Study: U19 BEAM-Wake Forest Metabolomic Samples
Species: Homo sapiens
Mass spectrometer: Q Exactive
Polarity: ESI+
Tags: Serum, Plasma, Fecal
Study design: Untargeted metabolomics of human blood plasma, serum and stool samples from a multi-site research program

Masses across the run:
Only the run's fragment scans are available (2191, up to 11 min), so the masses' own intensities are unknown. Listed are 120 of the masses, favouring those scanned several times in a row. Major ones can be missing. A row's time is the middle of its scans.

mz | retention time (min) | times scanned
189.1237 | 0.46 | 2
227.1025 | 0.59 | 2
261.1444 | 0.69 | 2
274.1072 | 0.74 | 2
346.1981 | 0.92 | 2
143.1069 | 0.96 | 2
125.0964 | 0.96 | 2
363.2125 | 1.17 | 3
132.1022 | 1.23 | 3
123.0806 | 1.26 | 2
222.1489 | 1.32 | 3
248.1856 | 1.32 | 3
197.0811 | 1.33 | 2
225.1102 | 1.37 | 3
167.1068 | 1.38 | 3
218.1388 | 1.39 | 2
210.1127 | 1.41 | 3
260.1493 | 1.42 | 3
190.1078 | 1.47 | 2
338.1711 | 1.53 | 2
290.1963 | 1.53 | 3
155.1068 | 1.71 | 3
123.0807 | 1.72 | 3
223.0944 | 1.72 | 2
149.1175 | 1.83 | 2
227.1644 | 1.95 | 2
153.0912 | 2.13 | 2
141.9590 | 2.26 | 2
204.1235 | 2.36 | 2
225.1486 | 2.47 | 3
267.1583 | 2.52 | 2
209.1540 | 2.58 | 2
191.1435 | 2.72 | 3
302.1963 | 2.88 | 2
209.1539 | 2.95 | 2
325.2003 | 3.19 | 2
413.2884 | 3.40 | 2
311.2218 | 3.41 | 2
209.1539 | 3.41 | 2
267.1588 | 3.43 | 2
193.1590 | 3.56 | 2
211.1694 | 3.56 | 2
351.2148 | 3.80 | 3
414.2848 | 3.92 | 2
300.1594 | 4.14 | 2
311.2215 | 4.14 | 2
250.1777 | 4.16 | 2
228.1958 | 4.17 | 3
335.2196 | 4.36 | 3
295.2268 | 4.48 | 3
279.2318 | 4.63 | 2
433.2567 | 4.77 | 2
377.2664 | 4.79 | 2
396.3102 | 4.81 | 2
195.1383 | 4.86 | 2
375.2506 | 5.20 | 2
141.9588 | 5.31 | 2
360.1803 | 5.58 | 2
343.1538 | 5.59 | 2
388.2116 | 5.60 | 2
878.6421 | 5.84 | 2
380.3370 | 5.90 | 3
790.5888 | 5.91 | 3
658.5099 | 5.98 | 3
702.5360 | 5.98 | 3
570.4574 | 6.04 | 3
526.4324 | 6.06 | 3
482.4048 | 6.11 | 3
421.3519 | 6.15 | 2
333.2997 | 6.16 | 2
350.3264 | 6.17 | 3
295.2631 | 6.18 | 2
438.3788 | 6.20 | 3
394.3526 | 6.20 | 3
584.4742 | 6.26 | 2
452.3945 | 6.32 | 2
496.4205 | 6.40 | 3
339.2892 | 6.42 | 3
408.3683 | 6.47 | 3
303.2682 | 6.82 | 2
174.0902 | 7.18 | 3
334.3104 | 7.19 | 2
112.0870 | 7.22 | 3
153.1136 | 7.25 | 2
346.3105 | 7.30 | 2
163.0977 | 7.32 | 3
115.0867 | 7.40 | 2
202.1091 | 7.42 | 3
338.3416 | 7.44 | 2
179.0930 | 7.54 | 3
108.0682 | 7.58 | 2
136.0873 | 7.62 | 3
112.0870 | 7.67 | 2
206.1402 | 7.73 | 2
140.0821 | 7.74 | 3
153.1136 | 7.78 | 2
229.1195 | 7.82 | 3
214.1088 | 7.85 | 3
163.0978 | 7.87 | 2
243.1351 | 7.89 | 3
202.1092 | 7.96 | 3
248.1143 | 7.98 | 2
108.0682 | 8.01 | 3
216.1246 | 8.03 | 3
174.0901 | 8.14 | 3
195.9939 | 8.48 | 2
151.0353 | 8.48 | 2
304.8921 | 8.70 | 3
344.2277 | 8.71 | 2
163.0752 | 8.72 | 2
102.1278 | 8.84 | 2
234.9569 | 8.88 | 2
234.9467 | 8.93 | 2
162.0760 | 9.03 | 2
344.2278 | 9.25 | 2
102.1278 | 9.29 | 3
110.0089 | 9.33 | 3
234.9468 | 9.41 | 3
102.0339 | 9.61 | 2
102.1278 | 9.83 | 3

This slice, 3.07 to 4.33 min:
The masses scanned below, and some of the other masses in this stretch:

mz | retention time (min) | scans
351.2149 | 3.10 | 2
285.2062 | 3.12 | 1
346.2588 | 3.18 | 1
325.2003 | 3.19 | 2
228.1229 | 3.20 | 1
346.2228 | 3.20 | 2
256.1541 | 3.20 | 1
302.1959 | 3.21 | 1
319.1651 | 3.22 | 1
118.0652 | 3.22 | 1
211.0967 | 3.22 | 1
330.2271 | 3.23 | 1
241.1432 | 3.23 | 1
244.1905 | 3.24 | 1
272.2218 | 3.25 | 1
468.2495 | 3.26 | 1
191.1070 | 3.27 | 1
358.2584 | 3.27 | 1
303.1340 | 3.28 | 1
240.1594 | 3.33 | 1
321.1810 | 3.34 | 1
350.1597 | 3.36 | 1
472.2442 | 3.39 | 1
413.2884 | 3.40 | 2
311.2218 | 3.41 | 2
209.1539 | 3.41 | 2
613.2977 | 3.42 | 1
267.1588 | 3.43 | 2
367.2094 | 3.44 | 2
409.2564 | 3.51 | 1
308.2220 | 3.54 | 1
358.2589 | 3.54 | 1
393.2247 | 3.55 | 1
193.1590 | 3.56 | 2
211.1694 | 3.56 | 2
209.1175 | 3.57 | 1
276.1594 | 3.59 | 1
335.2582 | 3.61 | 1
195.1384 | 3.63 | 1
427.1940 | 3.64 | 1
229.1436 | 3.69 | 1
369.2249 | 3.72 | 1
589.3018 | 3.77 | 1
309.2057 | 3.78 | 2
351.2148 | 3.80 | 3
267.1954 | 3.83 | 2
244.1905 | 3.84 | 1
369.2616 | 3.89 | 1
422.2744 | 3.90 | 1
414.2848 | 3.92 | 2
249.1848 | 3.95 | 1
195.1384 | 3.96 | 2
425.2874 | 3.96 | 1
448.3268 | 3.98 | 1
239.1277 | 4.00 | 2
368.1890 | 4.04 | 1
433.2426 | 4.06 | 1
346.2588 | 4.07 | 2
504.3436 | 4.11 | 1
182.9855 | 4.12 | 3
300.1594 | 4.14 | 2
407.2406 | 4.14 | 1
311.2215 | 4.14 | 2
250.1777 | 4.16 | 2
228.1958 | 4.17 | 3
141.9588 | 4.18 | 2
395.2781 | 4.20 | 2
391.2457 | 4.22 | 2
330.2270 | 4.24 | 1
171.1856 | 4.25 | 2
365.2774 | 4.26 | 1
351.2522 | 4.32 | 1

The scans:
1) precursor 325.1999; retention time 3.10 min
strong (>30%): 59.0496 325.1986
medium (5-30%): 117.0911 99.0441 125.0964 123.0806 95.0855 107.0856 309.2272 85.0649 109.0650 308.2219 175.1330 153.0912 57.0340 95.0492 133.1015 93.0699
Low-mass fragments fit 133.1015 C10H13+, 125.0964 C8H13O+, 123.0806 C8H11O+, 117.0911 C6H13O2+, 109.0650 C7H9O+, 107.0856 C8H11+, 99.0441 C5H7O2+, 95.0855 C7H11+, 95.0492 C6H7O+, 93.0699 C7H9+, 85.0649 C5H9O+, 59.0496 C3H7O+, 57.0340 C3H5O+. Formula candidates: C18H29O5+ 0.31. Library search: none.

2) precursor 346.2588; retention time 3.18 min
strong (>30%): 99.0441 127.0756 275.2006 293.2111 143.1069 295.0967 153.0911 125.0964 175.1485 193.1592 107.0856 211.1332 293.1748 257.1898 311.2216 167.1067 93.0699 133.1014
C18H36NO5+; most likely C18H32O5 as [M+NH4]+. No structure assigned.
Assigned peaks:
  m/z 93.0699 C7H9+
  m/z 99.0441 C5H7O2+
  m/z 107.0856 C8H11+
  m/z 125.0964 C8H13O+
  m/z 127.0756 C7H11O2+
  m/z 133.1014 C10H13+
  m/z 143.1069 C8H15O2+
  m/z 153.0911 C9H13O2+
  m/z 167.1067 C10H15O2+
  m/z 175.1485 C13H19+
  m/z 257.1898 C18H25O+
  m/z 275.2006 C18H27O2+
  m/z 293.2111 C18H29O3+ (loss of 2 H2O + NH3)
  m/z 311.2216 C18H31O4+ (loss of H2O + NH3)

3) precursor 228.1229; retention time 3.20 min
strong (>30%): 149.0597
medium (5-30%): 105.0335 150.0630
Likely 2-(2-Hydroxyethoxy)ethyl benzoate, O=C(OCCOCCO)c1ccccc1 (C11H14O4, [M+NH4]+).
Structure candidates for C11H14O4 [M+NH4]+, most likely first:
  2-(2-Hydroxyethoxy)ethyl benzoate, O=C(OCCOCCO)c1ccccc1: 82%
  none of these: 18%
Assigned peaks:
  m/z 105.0335 C7H5O+ benzoyl
  m/z 149.0597 C9H9O2+ (piece *CCOC(=O)c1ccccc1)

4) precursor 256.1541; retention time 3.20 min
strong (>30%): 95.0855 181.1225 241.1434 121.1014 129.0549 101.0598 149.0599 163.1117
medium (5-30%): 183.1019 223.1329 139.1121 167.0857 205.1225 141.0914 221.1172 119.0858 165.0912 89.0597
Tentative composition C13H22NO4+.
Assigned peaks:
  m/z 89.0597 C4H9O2+
  m/z 95.0855 C7H11+
  m/z 101.0598 C5H9O2+
  m/z 119.0858 C9H11+
  m/z 121.1014 C9H13+
  m/z 129.0549 C6H9O3+
  m/z 139.1121 C9H15O+
  m/z 141.0914 C8H13O2+
  m/z 163.1117 C11H15O+ (loss of C2H7NO3)
  m/z 165.0912 C10H13O2+ (loss of C3H9NO2)
  m/z 167.0857 C13H11+
  m/z 181.1225 C11H17O2+ (loss of C2H5NO2)
  m/z 183.1019 C10H15O3+ (loss of C3H7NO)
  m/z 221.1172 C13H17O3+ (loss of H2O + NH3)

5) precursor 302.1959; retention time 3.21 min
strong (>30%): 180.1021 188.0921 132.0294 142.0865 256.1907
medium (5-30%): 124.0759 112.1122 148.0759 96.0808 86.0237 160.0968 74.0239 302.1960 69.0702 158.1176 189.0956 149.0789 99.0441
C15H28NO5+; most likely C15H27NO5 as [M+H]+. No structure assigned.
Assigned peaks:
  m/z 69.0702 C5H9+
  m/z 74.0239 C2H4NO2+
  m/z 86.0237 C3H4NO2+
  m/z 96.0808 C6H10N+
  m/z 99.0441 C5H7O2+
  m/z 112.1122 C7H14N+
  m/z 124.0759 C7H10NO+
  m/z 132.0294 C4H6NO4+
  m/z 142.0865 C7H12NO2+
  m/z 148.0759 C9H10NO+
  m/z 158.1176 C8H16NO2+
  m/z 160.0968 C7H14NO3+
  m/z 188.0921 C8H14NO4+
  m/z 256.1907 C14H26NO3+ (loss of CH2O2)
  m/z 302.1960 precursor

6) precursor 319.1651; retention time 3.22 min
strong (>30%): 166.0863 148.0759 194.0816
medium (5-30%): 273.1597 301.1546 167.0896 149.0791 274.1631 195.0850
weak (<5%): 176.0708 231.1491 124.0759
C17H23N2O4+; most likely C17H22N2O4 as [M+H]+. No structure assigned.
Assigned peaks:
  m/z 124.0759 C7H10NO+
  m/z 148.0759 C9H10NO+
  m/z 166.0863 C9H12NO2+
  m/z 176.0708 C10H10NO2+
  m/z 194.0816 C10H12NO3+
  m/z 231.1491 C14H19N2O+ (loss of C3H4O3)
  m/z 273.1597 C16H21N2O2+ (loss of CH2O2)
  m/z 301.1546 C17H21N2O3+ (loss of H2O)

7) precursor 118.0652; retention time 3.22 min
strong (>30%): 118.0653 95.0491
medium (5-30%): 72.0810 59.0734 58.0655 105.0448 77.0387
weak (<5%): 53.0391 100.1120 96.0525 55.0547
Ion formula C8H8N+; adduct and structure open.

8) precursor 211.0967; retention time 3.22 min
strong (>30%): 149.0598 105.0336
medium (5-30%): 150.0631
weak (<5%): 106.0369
C11H15O4+; most likely C11H14O4 as [M+H]+. No structure assigned. Class: Benzene and substituted derivatives.
Structure candidates for C11H14O4 [M+H]+, most likely first:
  2-(2-Hydroxyethoxy)ethyl benzoate, O=C(OCCOCCO)c1ccccc1: 60%
  none of these: 40%
Assigned peaks:
  m/z 105.0336 C7H5O+
  m/z 149.0598 C9H9O2+ (loss of C2H6O2)

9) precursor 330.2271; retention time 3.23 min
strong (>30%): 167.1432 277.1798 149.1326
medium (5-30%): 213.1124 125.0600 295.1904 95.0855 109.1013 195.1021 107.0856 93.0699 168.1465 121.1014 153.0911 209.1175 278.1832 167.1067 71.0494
C17H32NO5+; most likely C17H28O5 as [M+NH4]+. No structure assigned.
Assigned peaks:
  m/z 71.0494 C4H7O+
  m/z 93.0699 C7H9+
  m/z 95.0855 C7H11+
  m/z 107.0856 C8H11+
  m/z 109.1013 C8H13+
  m/z 121.1014 C9H13+
  m/z 125.0600 C7H9O2+
  m/z 149.1326 C11H17+
  m/z 153.0911 C9H13O2+
  m/z 167.1067 C10H15O2+
  m/z 167.1432 C11H19O+
  m/z 213.1124 C11H17O4+
  m/z 277.1798 C17H25O3+ (loss of 2 H2O + NH3)
  m/z 295.1904 C17H27O4+ (loss of H2O + NH3)

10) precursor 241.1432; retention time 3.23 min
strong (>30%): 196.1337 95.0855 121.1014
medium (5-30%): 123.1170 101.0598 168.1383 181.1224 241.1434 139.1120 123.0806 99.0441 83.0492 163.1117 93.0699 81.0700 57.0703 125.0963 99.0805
Tentative composition C13H21O4+.
Structure candidates for C13H20O4 [M+H]+, most likely first:
  bis(prop-2-enyl) heptanedioate, C=CCOC(=O)CCCCCC(=O)OCC=C: 4%
  C#CCOC(=O)CCCCCCCCC(=O)O (in silico): 3%
  9-acetyloxynona-2,7-dienyl acetate, CC(=O)OCC=CCCCC=CCOC(C)=O: 3%
  none of these: 90%
Assigned peaks:
  m/z 57.0703 C4H9+
  m/z 81.0700 C6H9+
  m/z 83.0492 C5H7O+
  m/z 93.0699 C7H9+
  m/z 95.0855 C7H11+
  m/z 99.0441 C5H7O2+
  m/z 99.0805 C6H11O+
  m/z 101.0598 C5H9O2+
  m/z 121.1014 C9H13+
  m/z 123.0806 C8H11O+
  m/z 123.1170 C9H15+
  m/z 125.0963 C8H13O+
  m/z 139.1120 C9H15O+
  m/z 163.1117 C11H15O+ (loss of C2H6O3)
  m/z 181.1224 C11H17O2+ (loss of C2H4O2)
  m/z 241.1434 precursor

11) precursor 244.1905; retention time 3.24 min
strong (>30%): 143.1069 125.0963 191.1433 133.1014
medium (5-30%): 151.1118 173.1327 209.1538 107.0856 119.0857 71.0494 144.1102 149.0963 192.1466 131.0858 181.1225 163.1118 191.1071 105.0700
C13H26NO3+; most likely C13H22O3 as [M+NH4]+. No structure assigned.
Assigned peaks:
  m/z 71.0494 C4H7O+
  m/z 105.0700 C8H9+
  m/z 107.0856 C8H11+
  m/z 119.0857 C9H11+
  m/z 125.0963 C8H13O+
  m/z 131.0858 C10H11+
  m/z 133.1014 C10H13+
  m/z 143.1069 C8H15O2+
  m/z 149.0963 C10H13O+
  m/z 151.1118 C10H15O+
  m/z 163.1118 C11H15O+
  m/z 173.1327 C13H17+
  m/z 181.1225 C11H17O2+
  m/z 191.1433 C13H19O+ (loss of 2 H2O + NH3)
  m/z 209.1538 C13H21O2+ (loss of H2O + NH3)

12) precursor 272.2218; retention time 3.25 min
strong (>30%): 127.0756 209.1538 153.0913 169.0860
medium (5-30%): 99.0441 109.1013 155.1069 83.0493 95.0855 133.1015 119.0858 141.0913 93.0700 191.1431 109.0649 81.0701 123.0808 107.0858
C15H30NO3+; most likely C15H26O3 as [M+NH4]+. No structure assigned.
Assigned peaks:
  m/z 81.0701 C6H9+
  m/z 83.0493 C5H7O+
  m/z 93.0700 C7H9+
  m/z 95.0855 C7H11+
  m/z 99.0441 C5H7O2+
  m/z 107.0858 C8H11+
  m/z 109.0649 C7H9O+
  m/z 109.1013 C8H13+
  m/z 119.0858 C9H11+
  m/z 123.0808 C8H11O+
  m/z 127.0756 C7H11O2+
  m/z 133.1015 C10H13+
  m/z 141.0913 C8H13O2+
  m/z 155.1069 C9H15O2+
  m/z 191.1431 C13H19O+
  m/z 209.1538 C13H21O2+

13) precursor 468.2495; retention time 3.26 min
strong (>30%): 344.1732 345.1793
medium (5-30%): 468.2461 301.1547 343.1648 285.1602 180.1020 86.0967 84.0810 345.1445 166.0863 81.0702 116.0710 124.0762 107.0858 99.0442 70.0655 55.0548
Tentative composition C26H34N3O5+.
Assigned peaks:
  m/z 55.0548 C4H7+
  m/z 70.0655 C4H8N+
  m/z 81.0702 C6H9+
  m/z 84.0810 C5H10N+
  m/z 86.0967 C5H12N+
  m/z 99.0442 C5H7O2+
  m/z 107.0858 C8H11+
  m/z 116.0710 C5H10NO2+
  m/z 124.0762 C7H10NO+
  m/z 166.0863 C9H12NO2+
  m/z 180.1020 C10H14NO2+
  m/z 285.1602 C17H21N2O2+
  m/z 301.1547 C17H21N2O3+
  m/z 343.1648 C19H23N2O4+
  m/z 344.1732 C19H24N2O4+•
  m/z 345.1445 C18H21N2O5+
  m/z 468.2461 precursor

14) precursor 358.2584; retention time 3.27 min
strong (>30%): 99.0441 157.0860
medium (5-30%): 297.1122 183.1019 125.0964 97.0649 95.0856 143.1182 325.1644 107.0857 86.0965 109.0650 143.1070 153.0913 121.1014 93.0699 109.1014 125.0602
Tentative composition C19H36NO5+. This scan alone may not settle the call.
Assigned peaks:
  m/z 93.0699 C7H9+
  m/z 95.0856 C7H11+
  m/z 97.0649 C6H9O+
  m/z 99.0441 C5H7O2+
  m/z 107.0857 C8H11+
  m/z 109.0650 C7H9O+
  m/z 109.1014 C8H13+
  m/z 121.1014 C9H13+
  m/z 125.0602 C7H9O2+
  m/z 125.0964 C8H13O+
  m/z 143.1070 C8H15O2+
  m/z 153.0913 C9H13O2+
  m/z 157.0860 C8H13O3+
  m/z 183.1019 C10H15O3+

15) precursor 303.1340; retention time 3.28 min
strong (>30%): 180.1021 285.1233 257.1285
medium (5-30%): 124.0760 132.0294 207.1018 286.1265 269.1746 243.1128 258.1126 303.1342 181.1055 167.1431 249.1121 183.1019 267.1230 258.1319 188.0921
Ion formula C16H19N2O4+; adduct and structure open. This scan alone may not settle the call.
Assigned peaks:
  m/z 124.0760 C7H10NO+
  m/z 132.0294 C4H6NO4+
  m/z 180.1021 C10H14NO2+
  m/z 183.1019 C10H15O3+
  m/z 188.0921 C8H14NO4+
  m/z 207.1018 C12H15O3+ (loss of C4H4N2O)
  m/z 243.1128 C14H15N2O2+ (loss of C2H4O2)
  m/z 249.1121 C14H17O4+ (loss of C2H2N2)
  m/z 257.1285 C15H17N2O2+ (loss of CH2O2)
  m/z 258.1126 C15H16NO3+ (loss of CH3NO)
  m/z 285.1233 C16H17N2O3+ (loss of H2O)
  m/z 303.1342 precursor

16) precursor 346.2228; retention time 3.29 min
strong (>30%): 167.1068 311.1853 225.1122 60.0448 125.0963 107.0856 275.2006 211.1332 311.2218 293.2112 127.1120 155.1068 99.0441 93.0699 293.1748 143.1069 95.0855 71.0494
Ion formula C17H32NO6+; adduct and structure open. This scan alone may not settle the call.
Assigned peaks:
  m/z 71.0494 C4H7O+
  m/z 93.0699 C7H9+
  m/z 95.0855 C7H11+
  m/z 99.0441 C5H7O2+
  m/z 107.0856 C8H11+
  m/z 125.0963 C8H13O+
  m/z 127.1120 C8H15O+
  m/z 143.1069 C8H15O2+
  m/z 155.1068 C9H15O2+
  m/z 167.1068 C10H15O2+
  m/z 211.1332 C12H19O3+
  m/z 293.1748 C17H25O4+ (loss of 2 H2O + NH3)
  m/z 311.1853 C17H27O5+ (loss of H2O + NH3)

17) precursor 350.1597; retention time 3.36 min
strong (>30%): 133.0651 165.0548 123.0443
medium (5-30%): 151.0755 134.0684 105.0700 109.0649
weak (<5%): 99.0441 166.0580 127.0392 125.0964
C18H24NO6+; most likely C18H20O6 as [M+NH4]+. No structure assigned.
Assigned peaks:
  m/z 99.0441 C5H7O2+
  m/z 105.0700 C8H9+
  m/z 109.0649 C7H9O+
  m/z 123.0443 C7H7O2+
  m/z 125.0964 C8H13O+
  m/z 127.0392 C6H7O3+
  m/z 133.0651 C9H9O+
  m/z 151.0755 C9H11O2+
  m/z 165.0548 C9H9O3+

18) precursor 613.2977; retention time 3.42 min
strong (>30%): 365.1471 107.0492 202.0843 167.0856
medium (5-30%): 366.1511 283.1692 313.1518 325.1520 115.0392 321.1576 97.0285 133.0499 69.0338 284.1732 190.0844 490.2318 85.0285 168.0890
Low-mass fragments fit 133.0499 C5H9O4+, 115.0392 C5H7O3+, 107.0492 C7H7O+, 97.0285 C5H5O2+, 85.0285 C4H5O2+, 69.0338 C4H5O+. No confident formula. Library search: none.

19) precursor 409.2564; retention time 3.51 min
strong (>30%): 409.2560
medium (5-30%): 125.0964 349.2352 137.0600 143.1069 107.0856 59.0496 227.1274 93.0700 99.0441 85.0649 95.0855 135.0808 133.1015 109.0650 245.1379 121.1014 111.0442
Mass differences fit C2H4O2 to 349.2352. Low-mass fragments fit 143.1069 C8H15O2+, 137.0600 C8H9O2+, 135.0808 C9H11O+, 133.1015 C10H13+, 125.0964 C8H13O+, 121.1014 C9H13+, 111.0442 C6H7O2+, 109.0650 C7H9O+, 107.0856 C8H11+, 99.0441 C5H7O2+, 95.0855 C7H11+, 93.0700 C7H9+, 85.0649 C5H9O+, 59.0496 C3H7O+. Formula candidates: C21H38NaO6+ 0.15. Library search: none.

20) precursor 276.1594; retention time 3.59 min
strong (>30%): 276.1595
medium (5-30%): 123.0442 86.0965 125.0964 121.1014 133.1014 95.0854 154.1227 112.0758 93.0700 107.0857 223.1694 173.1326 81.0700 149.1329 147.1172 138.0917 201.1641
C16H22NO3+; most likely C16H21NO3 as [M+H]+. No structure assigned.
Structure candidates for C16H21NO3 [M+H]+, most likely first:
  O=C(C=CCCc1ccc(O)c(O)c1)N1CCCCC1 (in silico): 15%
  none of these: 85%
Assigned peaks:
  m/z 81.0700 C6H9+
  m/z 86.0965 C5H12N+
  m/z 93.0700 C7H9+
  m/z 95.0854 C7H11+
  m/z 107.0857 C8H11+
  m/z 112.0758 C6H10NO+
  m/z 121.1014 C9H13+
  m/z 123.0442 C7H7O2+
  m/z 125.0964 C8H13O+
  m/z 133.1014 C10H13+
  m/z 138.0917 C8H12NO+
  m/z 147.1172 C11H15+
  m/z 149.1329 C11H17+
  m/z 154.1227 C9H16NO+
  m/z 173.1326 C13H17+
  m/z 201.1641 C15H21+ (loss of CHNO3)
  m/z 276.1595 precursor

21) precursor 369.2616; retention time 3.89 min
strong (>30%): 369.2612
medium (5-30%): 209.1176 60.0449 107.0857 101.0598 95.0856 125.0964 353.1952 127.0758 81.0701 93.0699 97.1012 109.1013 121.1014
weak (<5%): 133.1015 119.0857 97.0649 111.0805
Low-mass fragments fit 133.1015 C10H13+, 127.0758 C7H11O2+, 125.0964 C8H13O+, 121.1014 C9H13+, 119.0857 C9H11+, 111.0805 C7H11O+, 109.1013 C8H13+, 107.0857 C8H11+, 101.0598 C5H9O2+, 97.1012 C7H13+, 97.0649 C6H9O+, 95.0856 C7H11+, 93.0699 C7H9+, 81.0701 C6H9+, 60.0449 C2H6NO+. No confident formula. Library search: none.

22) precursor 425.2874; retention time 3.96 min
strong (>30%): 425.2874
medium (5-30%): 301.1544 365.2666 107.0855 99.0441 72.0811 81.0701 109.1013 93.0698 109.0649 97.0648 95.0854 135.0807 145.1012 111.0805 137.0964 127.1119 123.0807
Mass differences fit C2H4O2 to 365.2666. Low-mass fragments fit 145.1012 C11H13+, 137.0964 C9H13O+, 135.0807 C9H11O+, 127.1119 C8H15O+, 123.0807 C8H11O+, 111.0805 C7H11O+, 109.1013 C8H13+, 109.0649 C7H9O+, 107.0855 C8H11+, 99.0441 C5H7O2+, 97.0648 C6H9O+, 95.0854 C7H11+, 93.0698 C7H9+, 81.0701 C6H9+, 72.0811 C4H10N+. No confident formula. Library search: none.

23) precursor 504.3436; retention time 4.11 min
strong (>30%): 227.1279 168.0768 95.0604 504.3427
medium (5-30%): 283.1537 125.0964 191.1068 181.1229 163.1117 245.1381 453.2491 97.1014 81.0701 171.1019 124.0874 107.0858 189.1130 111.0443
Formula candidates: C28H46N3O5+ 0.51. If right, neutral C28H45N3O5, [M+H]+. Assuming C28H46N3O5+: fragments: 283.1537 C15H23O5+, 245.1381 C12H21O5+, 227.1279 C12H19O4+, 191.1068 C12H15O2+, 189.1130 C9H17O4+, 181.1229 C11H17O2+, 171.1019 C9H15O3+, 168.0768 C7H10N3O2+, 163.1117 C11H15O+, 125.0964 C8H13O+, 124.0874 C6H10N3+, 111.0443 C6H7O2+, 107.0858 C8H11+, 97.1014 C7H13+, 95.0604 C5H7N2+, 81.0701 C6H9+. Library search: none.

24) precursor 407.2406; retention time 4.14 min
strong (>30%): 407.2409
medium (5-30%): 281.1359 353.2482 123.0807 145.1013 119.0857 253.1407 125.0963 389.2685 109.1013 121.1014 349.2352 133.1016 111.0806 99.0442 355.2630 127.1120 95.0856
Tentative composition C21H36NaO6+.
Assigned peaks:
  m/z 95.0856 C7H11+
  m/z 99.0442 C5H7O2+
  m/z 109.1013 C8H13+
  m/z 111.0806 C7H11O+
  m/z 119.0857 C9H11+
  m/z 121.1014 C9H13+
  m/z 123.0807 C8H11O+
  m/z 125.0963 C8H13O+
  m/z 127.1120 C8H15O+
  m/z 133.1016 C10H13+
  m/z 145.1013 C11H13+
  m/z 253.1407 C12H22NaO4+
  m/z 281.1359 C13H22NaO5+
  m/z 349.2352 C19H34NaO4+ (loss of C2H2O2)
  m/z 407.2409 precursor

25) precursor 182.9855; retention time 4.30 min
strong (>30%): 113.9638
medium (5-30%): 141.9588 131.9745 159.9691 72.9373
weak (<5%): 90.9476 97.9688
Reads as inorganic or metal-containing ion.

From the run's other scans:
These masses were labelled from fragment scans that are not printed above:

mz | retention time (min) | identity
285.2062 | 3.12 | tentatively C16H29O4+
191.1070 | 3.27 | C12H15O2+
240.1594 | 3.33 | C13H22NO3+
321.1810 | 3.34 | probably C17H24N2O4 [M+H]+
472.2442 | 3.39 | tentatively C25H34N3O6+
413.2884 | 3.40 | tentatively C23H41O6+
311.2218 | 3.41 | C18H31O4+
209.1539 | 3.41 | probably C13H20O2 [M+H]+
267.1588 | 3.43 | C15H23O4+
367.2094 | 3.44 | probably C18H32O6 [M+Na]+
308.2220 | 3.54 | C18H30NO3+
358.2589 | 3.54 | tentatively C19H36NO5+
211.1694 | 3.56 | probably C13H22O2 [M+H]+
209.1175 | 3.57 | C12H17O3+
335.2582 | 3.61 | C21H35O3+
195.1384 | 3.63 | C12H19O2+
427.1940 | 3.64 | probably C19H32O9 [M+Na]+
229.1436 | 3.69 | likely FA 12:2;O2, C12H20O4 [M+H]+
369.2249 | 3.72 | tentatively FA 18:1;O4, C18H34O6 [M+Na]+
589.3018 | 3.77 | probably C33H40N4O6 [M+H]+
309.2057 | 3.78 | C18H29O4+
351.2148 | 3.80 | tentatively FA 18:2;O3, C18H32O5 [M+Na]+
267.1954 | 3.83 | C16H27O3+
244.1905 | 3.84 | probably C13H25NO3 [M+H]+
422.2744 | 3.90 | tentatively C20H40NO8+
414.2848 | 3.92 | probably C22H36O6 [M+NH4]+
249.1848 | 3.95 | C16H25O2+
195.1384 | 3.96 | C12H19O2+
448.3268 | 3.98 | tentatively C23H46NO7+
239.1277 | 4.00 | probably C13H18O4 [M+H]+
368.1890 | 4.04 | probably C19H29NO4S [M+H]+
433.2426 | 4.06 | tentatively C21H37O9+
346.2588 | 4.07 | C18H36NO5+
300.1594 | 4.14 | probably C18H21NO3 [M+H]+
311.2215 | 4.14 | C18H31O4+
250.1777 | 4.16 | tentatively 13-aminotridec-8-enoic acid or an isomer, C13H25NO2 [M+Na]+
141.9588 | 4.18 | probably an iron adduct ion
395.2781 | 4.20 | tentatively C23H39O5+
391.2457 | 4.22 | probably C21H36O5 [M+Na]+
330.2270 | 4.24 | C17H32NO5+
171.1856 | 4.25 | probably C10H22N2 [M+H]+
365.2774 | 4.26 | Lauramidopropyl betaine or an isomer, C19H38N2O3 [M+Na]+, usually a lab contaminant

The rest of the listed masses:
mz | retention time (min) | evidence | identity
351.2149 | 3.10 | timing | probably [M+Na]+ of the molecule that gives 346.2588 (C18H32O5)
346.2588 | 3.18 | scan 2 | probably C18H32O5 [M+NH4]+
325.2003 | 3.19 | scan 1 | unknown
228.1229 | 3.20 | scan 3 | likely 2-(2-Hydroxyethoxy)ethyl benzoate, C11H14O4 [M+NH4]+, usually a lab contaminant
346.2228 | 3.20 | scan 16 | probably C17H32NO6+
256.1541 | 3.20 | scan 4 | tentatively C13H22NO4+
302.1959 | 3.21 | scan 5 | probably C15H27NO5 [M+H]+
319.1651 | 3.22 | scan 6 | probably C17H22N2O4 [M+H]+
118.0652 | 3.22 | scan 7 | probably C8H8N+
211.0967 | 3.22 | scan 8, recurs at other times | probably C11H14O4 [M+H]+ (perhaps background, or a peak's tail)
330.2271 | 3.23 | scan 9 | probably C17H28O5 [M+NH4]+
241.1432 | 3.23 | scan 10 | tentatively C13H21O4+
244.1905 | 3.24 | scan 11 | probably C13H22O3 [M+NH4]+
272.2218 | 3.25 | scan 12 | probably C15H26O3 [M+NH4]+
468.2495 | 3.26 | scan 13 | tentatively C26H34N3O5+
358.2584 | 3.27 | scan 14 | tentatively C19H36NO5+
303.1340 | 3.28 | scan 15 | probably C16H19N2O4+
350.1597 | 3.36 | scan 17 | probably C18H20O6 [M+NH4]+
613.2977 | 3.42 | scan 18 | unknown
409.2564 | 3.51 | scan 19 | unknown
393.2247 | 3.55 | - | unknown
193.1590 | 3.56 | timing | probably [M+H-H2O]+ of the molecule that gives 211.1694 (C13H22O2)
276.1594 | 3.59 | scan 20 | probably C16H21NO3 [M+H]+
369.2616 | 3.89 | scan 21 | unknown
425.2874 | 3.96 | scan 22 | unknown
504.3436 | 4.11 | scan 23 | unknown
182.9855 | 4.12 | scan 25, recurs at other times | probably an inorganic or metal-containing ion (perhaps background, or a peak's tail)
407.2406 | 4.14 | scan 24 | tentatively C21H36NaO6+
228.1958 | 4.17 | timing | probably [M+H]+ of the molecule that gives 250.1777 (tentatively 13-aminotridec-8-enoic acid or an isomer)
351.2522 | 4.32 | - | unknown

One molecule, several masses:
- At 3.18 min, 2 masses probably come from one molecule, C18H32O5: 346.2588 [M+NH4]+ and 351.2149 [M+Na]+.
- At 3.56 min, 2 masses probably come from one molecule, C13H22O2: 211.1694 [M+H]+ and 193.1590 [M+H-H2O]+.
- At 4.16 min, 2 masses probably come from one molecule, tentatively 13-aminotridec-8-enoic acid or an isomer (C13H25NO2): 250.1777 [M+Na]+ and 228.1958 [M+H]+.